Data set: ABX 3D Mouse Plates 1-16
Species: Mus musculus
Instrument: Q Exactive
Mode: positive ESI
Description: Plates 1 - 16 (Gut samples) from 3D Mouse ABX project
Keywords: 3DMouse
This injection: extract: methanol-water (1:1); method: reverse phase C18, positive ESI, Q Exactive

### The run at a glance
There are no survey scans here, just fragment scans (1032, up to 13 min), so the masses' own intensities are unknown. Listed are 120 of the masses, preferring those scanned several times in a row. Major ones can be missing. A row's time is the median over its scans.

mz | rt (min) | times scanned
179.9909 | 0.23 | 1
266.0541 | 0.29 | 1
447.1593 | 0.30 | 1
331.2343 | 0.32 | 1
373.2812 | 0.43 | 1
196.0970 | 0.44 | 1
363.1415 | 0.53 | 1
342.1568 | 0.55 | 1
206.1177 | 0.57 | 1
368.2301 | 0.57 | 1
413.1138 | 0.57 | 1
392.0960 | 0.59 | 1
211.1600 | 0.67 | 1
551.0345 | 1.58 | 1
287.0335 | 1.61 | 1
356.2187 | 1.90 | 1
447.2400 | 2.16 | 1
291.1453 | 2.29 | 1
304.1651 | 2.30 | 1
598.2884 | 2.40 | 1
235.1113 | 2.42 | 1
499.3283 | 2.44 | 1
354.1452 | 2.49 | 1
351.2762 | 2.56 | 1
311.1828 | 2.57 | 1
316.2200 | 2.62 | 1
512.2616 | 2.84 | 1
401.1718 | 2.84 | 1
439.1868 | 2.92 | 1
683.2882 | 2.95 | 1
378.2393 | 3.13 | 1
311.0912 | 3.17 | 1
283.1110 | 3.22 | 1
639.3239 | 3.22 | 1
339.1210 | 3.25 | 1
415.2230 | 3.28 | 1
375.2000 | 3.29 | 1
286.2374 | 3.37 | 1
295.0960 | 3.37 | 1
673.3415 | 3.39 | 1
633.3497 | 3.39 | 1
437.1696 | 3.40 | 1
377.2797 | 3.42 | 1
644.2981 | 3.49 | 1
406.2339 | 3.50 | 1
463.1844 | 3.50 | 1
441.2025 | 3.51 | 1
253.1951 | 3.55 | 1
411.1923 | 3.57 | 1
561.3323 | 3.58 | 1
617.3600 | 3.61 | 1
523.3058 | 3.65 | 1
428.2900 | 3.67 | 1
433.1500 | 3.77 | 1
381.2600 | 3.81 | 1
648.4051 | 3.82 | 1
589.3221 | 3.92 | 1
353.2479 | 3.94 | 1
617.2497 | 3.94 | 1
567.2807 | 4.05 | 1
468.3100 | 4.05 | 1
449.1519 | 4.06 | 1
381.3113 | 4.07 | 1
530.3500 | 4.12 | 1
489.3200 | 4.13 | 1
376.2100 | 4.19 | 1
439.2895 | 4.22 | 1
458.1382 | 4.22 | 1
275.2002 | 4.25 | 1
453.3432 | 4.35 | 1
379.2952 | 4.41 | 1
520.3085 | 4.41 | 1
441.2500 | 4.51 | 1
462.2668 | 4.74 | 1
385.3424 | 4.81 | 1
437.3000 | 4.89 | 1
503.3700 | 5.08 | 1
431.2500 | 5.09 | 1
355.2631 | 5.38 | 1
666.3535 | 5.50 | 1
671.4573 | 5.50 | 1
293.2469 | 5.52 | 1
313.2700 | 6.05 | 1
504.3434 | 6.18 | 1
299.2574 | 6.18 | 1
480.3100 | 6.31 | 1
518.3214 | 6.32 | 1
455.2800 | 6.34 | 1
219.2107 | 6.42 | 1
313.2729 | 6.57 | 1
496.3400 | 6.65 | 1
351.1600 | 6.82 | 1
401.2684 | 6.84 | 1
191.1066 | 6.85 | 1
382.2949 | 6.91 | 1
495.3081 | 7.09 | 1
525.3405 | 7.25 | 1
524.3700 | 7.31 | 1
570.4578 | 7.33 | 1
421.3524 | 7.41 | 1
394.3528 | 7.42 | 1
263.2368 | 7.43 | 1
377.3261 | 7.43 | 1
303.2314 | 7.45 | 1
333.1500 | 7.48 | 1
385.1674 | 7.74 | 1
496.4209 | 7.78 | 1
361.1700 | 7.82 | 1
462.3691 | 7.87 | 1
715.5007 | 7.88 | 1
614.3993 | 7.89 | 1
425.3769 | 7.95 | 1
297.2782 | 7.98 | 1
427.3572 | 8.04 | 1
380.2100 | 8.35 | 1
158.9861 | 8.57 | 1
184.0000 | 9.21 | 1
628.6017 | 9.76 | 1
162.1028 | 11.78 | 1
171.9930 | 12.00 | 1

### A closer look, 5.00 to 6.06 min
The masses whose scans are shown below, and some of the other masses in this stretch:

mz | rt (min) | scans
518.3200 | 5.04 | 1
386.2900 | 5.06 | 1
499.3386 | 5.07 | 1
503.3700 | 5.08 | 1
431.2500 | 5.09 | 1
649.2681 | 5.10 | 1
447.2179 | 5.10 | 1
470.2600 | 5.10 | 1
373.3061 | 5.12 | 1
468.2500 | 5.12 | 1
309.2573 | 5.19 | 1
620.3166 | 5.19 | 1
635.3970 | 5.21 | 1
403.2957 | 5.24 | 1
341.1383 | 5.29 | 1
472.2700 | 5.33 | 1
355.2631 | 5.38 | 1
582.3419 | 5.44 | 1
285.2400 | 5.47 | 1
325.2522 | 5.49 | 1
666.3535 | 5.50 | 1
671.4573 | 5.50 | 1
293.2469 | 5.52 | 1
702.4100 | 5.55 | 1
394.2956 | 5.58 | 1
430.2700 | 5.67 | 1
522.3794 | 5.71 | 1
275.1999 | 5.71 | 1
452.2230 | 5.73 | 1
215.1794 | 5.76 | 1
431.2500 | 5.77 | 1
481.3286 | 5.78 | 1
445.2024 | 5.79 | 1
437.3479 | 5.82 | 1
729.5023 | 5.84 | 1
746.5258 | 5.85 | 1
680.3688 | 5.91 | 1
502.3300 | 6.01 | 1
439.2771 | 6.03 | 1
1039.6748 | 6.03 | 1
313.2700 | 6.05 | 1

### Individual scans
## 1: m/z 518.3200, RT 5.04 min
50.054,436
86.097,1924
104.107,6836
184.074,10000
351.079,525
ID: Best ion formula, uncertain: C24H50NNaO7P+. Another ion of the same compound would help confirm this.
Peak formulas, by exact mass: 104.107: C5H14NO+; 86.097: C5H12N+

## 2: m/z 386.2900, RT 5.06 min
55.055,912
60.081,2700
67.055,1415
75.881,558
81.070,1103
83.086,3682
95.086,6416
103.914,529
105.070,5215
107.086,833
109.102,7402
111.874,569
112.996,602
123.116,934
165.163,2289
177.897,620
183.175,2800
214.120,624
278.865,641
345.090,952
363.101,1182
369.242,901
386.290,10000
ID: Tentatively the lipid CAR 14:1;O (C21H39NO5, [M+H]+).
Peak formulas, by exact mass: 386.290: C21H40NO5+ precursor; 183.175: C12H23O+; 165.163: C12H21+; 123.116: C9H15+; 109.102: C8H13+; 107.086: C8H11+; 105.070: C8H9+; 95.086: C7H11+; 83.086: C6H11+; 81.070: C6H9+; 67.055: C5H7+; 60.081: C3H10N+; 55.055: C4H7+

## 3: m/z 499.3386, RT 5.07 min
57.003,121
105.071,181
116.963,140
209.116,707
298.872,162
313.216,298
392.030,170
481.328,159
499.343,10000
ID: Best ion formula, uncertain: C29H48NaO5+.
Peak formulas, by exact mass: 499.343: C29H48NaO5+ precursor; 481.328: C29H46NaO4+ (H2O lost); 313.216: C21H29O2+; 209.116: C10H18NaO3+
Possible structures for C29H48O5 [M+Na]+ (probability): CCC1(CC)CCC2(OC3CC4C5CCC6CC(O)CCC6(C)C5C(O)CC4(C)C3C2(C)O)O1 (0.22); CC12CCC(O)CC1CCC1C3CC4OC5(CC(C)(C)C(C)(C)O5)C(C)(O)C4C3(C)CC(O)C12 (0.04); other (0.74)

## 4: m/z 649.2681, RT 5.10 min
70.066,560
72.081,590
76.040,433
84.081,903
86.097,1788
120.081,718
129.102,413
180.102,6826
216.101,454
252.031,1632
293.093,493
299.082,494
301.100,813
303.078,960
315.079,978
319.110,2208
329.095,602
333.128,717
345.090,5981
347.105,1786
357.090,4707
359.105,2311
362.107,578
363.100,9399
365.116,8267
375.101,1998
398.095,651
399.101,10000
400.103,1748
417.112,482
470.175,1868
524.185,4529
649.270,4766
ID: Fragments with one fitting formula: 120.081 C8H10N+, 86.097 C5H12N+, 84.081 C5H10N+, 72.081 C4H10N+, 70.066 C4H8N+. Candidate ion formulas, none certain: C40H38N2NaO5+, score 0.11.

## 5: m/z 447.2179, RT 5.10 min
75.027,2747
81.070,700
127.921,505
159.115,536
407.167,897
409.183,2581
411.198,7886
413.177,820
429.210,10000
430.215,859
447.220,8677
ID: Precursor loses H2O to 429.210, 2 H2O to 411.198. Candidate ion formulas, none certain: C23H36NaO5S+, score 0.58; C18H40O8PS+, score 0.16; C25H35O5S+, score 0.10. Top candidate: [M+Na]+ of C23H36O5S. Under C23H36NaO5S+: fragments: 429.210 C23H34NaO4S+, 81.070 C6H9+, 75.027 C3H7S+.

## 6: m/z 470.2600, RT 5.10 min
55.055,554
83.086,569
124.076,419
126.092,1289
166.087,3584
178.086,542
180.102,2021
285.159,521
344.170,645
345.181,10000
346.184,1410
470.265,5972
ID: Fragments with one fitting formula: 126.092 C7H12NO+, 83.086 C6H11+, 55.055 C4H7+.

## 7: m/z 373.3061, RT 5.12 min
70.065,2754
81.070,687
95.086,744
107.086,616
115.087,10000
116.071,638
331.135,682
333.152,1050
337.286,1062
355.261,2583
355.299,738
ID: Likely formula C20H40N2O4 ([M+H]+, ion C20H41N2O4+). Class: Carboxylic acids and derivatives.
Peak formulas, by exact mass: 337.286: C20H37N2O2+ (2 H2O lost); 116.071: C5H10NO2+; 115.087: C5H11N2O+; 107.086: C8H11+; 95.086: C7H11+; 81.070: C6H9+; 70.065: C4H8N+

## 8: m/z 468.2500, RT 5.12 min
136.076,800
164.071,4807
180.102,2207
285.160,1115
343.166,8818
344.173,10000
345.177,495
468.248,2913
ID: Candidate ion formulas, none certain: C26H34N3O5+, score 0.35.

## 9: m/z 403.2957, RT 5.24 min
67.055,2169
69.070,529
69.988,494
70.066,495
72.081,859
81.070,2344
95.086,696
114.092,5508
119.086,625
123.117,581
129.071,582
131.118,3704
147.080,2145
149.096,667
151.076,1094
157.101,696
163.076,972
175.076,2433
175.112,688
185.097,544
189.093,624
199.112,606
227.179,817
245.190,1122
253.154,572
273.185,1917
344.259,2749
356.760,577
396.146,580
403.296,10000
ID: Best ion formula, uncertain: C24H39N2O3+.
Peak formulas, by exact mass: 403.296: C24H39N2O3+ precursor; 344.259: C22H34NO2+ (C2H5NO lost); 273.185: C18H25O2+; 253.154: C13H21N2O3+; 245.190: C17H25O+; 227.179: C17H23+; 199.112: C14H15O+; 175.112: C12H15O+; 175.076: C11H11O2+; 163.076: C10H11O2+; 157.101: C12H13+; 151.076: C9H11O2+; 149.096: C10H13O+; 147.080: C10H11O+; 131.118: C6H15N2O+; 129.071: C10H9+; 123.117: C9H15+; 119.086: C9H11+; 114.092: C6H12NO+; 95.086: C7H11+; 81.070: C6H9+; 72.081: C4H10N+; 70.066: C4H8N+; 69.070: C5H9+; 67.055: C5H7+

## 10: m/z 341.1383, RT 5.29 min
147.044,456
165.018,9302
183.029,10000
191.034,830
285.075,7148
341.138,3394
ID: Putatively 8-Prenylnaringenin (C20H20O5, [M+H]+): CC(C)=CCc1c(O)cc(O)c2c1OC(c1ccc(O)cc1)CC2=O. Compound class: Phenylpropanoids and polyketides / Flavonoids.
Peak formulas, by exact mass: 341.138: C20H21O5+ precursor; 285.075: C16H13O5+ from *Cc1c(O)cc(O)c2c1OC(c1ccc(O)cc1)CC2=O; 191.034: C10H7O4+; 183.029: C8H7O5+; 165.018: C8H5O4+; 147.044: C9H7O2+

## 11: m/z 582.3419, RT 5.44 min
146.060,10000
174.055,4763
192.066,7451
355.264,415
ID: Likely formula C34H47NO7 ([M+H]+, ion C34H48NO7+). Class: Steroids and steroid derivatives.
Peak formulas, by exact mass: 355.264: C24H35O2+; 192.066: C10H10NO3+; 174.055: C10H8NO2+; 146.060: C9H8NO+
Possible structures for C34H47NO7 [M+H]+ (probability): CC(CCC(=O)O)C1CCC2C3C(O)CC4CC(OC(=O)CC5C(=O)Nc6ccccc65)CCC4(C)C3CC(O)C12C (in silico) (0.17); other (0.83)

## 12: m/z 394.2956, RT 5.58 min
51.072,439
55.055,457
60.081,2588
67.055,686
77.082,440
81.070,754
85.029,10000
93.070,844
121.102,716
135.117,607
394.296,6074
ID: The ion is C23H40NO4+. Class: Fatty Acyls.
Peak formulas, by exact mass: 394.296: C23H40NO4+ precursor; 135.117: C10H15+; 121.102: C9H13+; 93.070: C7H9+; 85.029: C4H5O2+; 81.070: C6H9+; 67.055: C5H7+; 60.081: C3H10N+; 55.055: C4H7+

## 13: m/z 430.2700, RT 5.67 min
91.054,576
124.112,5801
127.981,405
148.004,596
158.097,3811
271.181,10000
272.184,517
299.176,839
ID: Fragments with one fitting formula: 158.097 C11H12N+, 124.112 C8H14N+, 91.054 C7H7+.

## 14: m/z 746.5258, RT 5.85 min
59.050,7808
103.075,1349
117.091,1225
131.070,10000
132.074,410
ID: Likely formula C36H72O14 ([M+NH4]+, ion C36H76NO14+). Class: Organooxygen compounds.
Peak formulas, by exact mass: 131.070: C6H11O3+; 117.091: C6H13O2+; 103.075: C5H11O2+; 59.050: C3H7O+
Possible structures for C36H72O14 [M+NH4]+ (probability): CC(O)COC(C)COC(C)COC(C)COC(C)COC(C)COC(C)COC(C)COC(C)COC(C)COC(C)COCCC(=O)O (0.16); other (0.84)

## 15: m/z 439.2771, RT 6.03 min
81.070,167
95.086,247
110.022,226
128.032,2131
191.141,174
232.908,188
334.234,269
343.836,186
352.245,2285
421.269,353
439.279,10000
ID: Likely formula C21H40N2O6 ([M+Na]+, ion C21H40N2NaO6+). Class: Carboxylic acids and derivatives.
Peak formulas, by exact mass: 439.279: C21H40N2NaO6+ precursor; 421.269: C21H38N2NaO5+ (H2O lost); 352.245: C18H35NNaO4+ (C3H5NO2 lost); 334.234: C18H33NNaO3+; 191.141: C11H20NaO+; 128.032: C3H7NNaO3+; 110.022: C3H5NNaO2+; 95.086: C7H11+; 81.070: C6H9+
Possible structures for C21H40N2O6 [M+Na]+ (probability): CCCCCCCCCCCCCC(O)CC(=O)NCC(=O)NC(CO)C(=O)O (in silico) (0.07); CC(C)CCCCCCCCCCC(O)CC(=O)NCC(=O)NC(CO)C(=O)O (in silico) (0.05); other (0.88)

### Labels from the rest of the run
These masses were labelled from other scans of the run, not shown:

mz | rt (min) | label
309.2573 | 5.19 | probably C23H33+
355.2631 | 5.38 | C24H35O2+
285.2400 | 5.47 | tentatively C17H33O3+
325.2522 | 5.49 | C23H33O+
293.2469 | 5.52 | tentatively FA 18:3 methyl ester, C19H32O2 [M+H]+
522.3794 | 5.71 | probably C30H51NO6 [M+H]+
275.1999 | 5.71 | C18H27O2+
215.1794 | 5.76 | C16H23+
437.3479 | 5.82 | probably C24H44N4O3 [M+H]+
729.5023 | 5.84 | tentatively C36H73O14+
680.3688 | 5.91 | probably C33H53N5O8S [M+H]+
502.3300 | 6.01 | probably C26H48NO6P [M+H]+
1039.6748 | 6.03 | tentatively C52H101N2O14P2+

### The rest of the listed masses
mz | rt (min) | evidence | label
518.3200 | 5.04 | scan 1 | tentatively C24H50NNaO7P+
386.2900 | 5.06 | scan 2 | tentatively CAR 14:1;O, C21H39NO5 [M+H]+
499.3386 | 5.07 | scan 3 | tentatively C29H48NaO5+
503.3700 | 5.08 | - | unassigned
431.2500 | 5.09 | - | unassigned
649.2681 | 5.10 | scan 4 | unassigned
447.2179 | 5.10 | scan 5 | unassigned
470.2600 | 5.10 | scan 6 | unassigned
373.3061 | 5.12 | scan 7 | probably C20H40N2O4 [M+H]+
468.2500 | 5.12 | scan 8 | unassigned
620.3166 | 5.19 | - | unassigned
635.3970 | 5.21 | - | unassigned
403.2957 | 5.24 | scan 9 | tentatively C24H39N2O3+
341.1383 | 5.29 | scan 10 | putatively 8-Prenylnaringenin, C20H20O5 [M+H]+
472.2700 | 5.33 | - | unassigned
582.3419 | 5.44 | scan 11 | probably C34H47NO7 [M+H]+
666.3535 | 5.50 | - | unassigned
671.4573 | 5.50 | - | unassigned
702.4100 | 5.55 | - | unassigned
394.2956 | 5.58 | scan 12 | C23H40NO4+
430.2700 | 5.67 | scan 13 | unassigned
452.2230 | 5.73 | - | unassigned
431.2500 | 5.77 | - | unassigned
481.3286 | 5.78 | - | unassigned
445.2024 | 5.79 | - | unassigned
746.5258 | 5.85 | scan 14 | probably C36H72O14 [M+NH4]+
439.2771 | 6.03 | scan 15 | probably C21H40N2O6 [M+Na]+
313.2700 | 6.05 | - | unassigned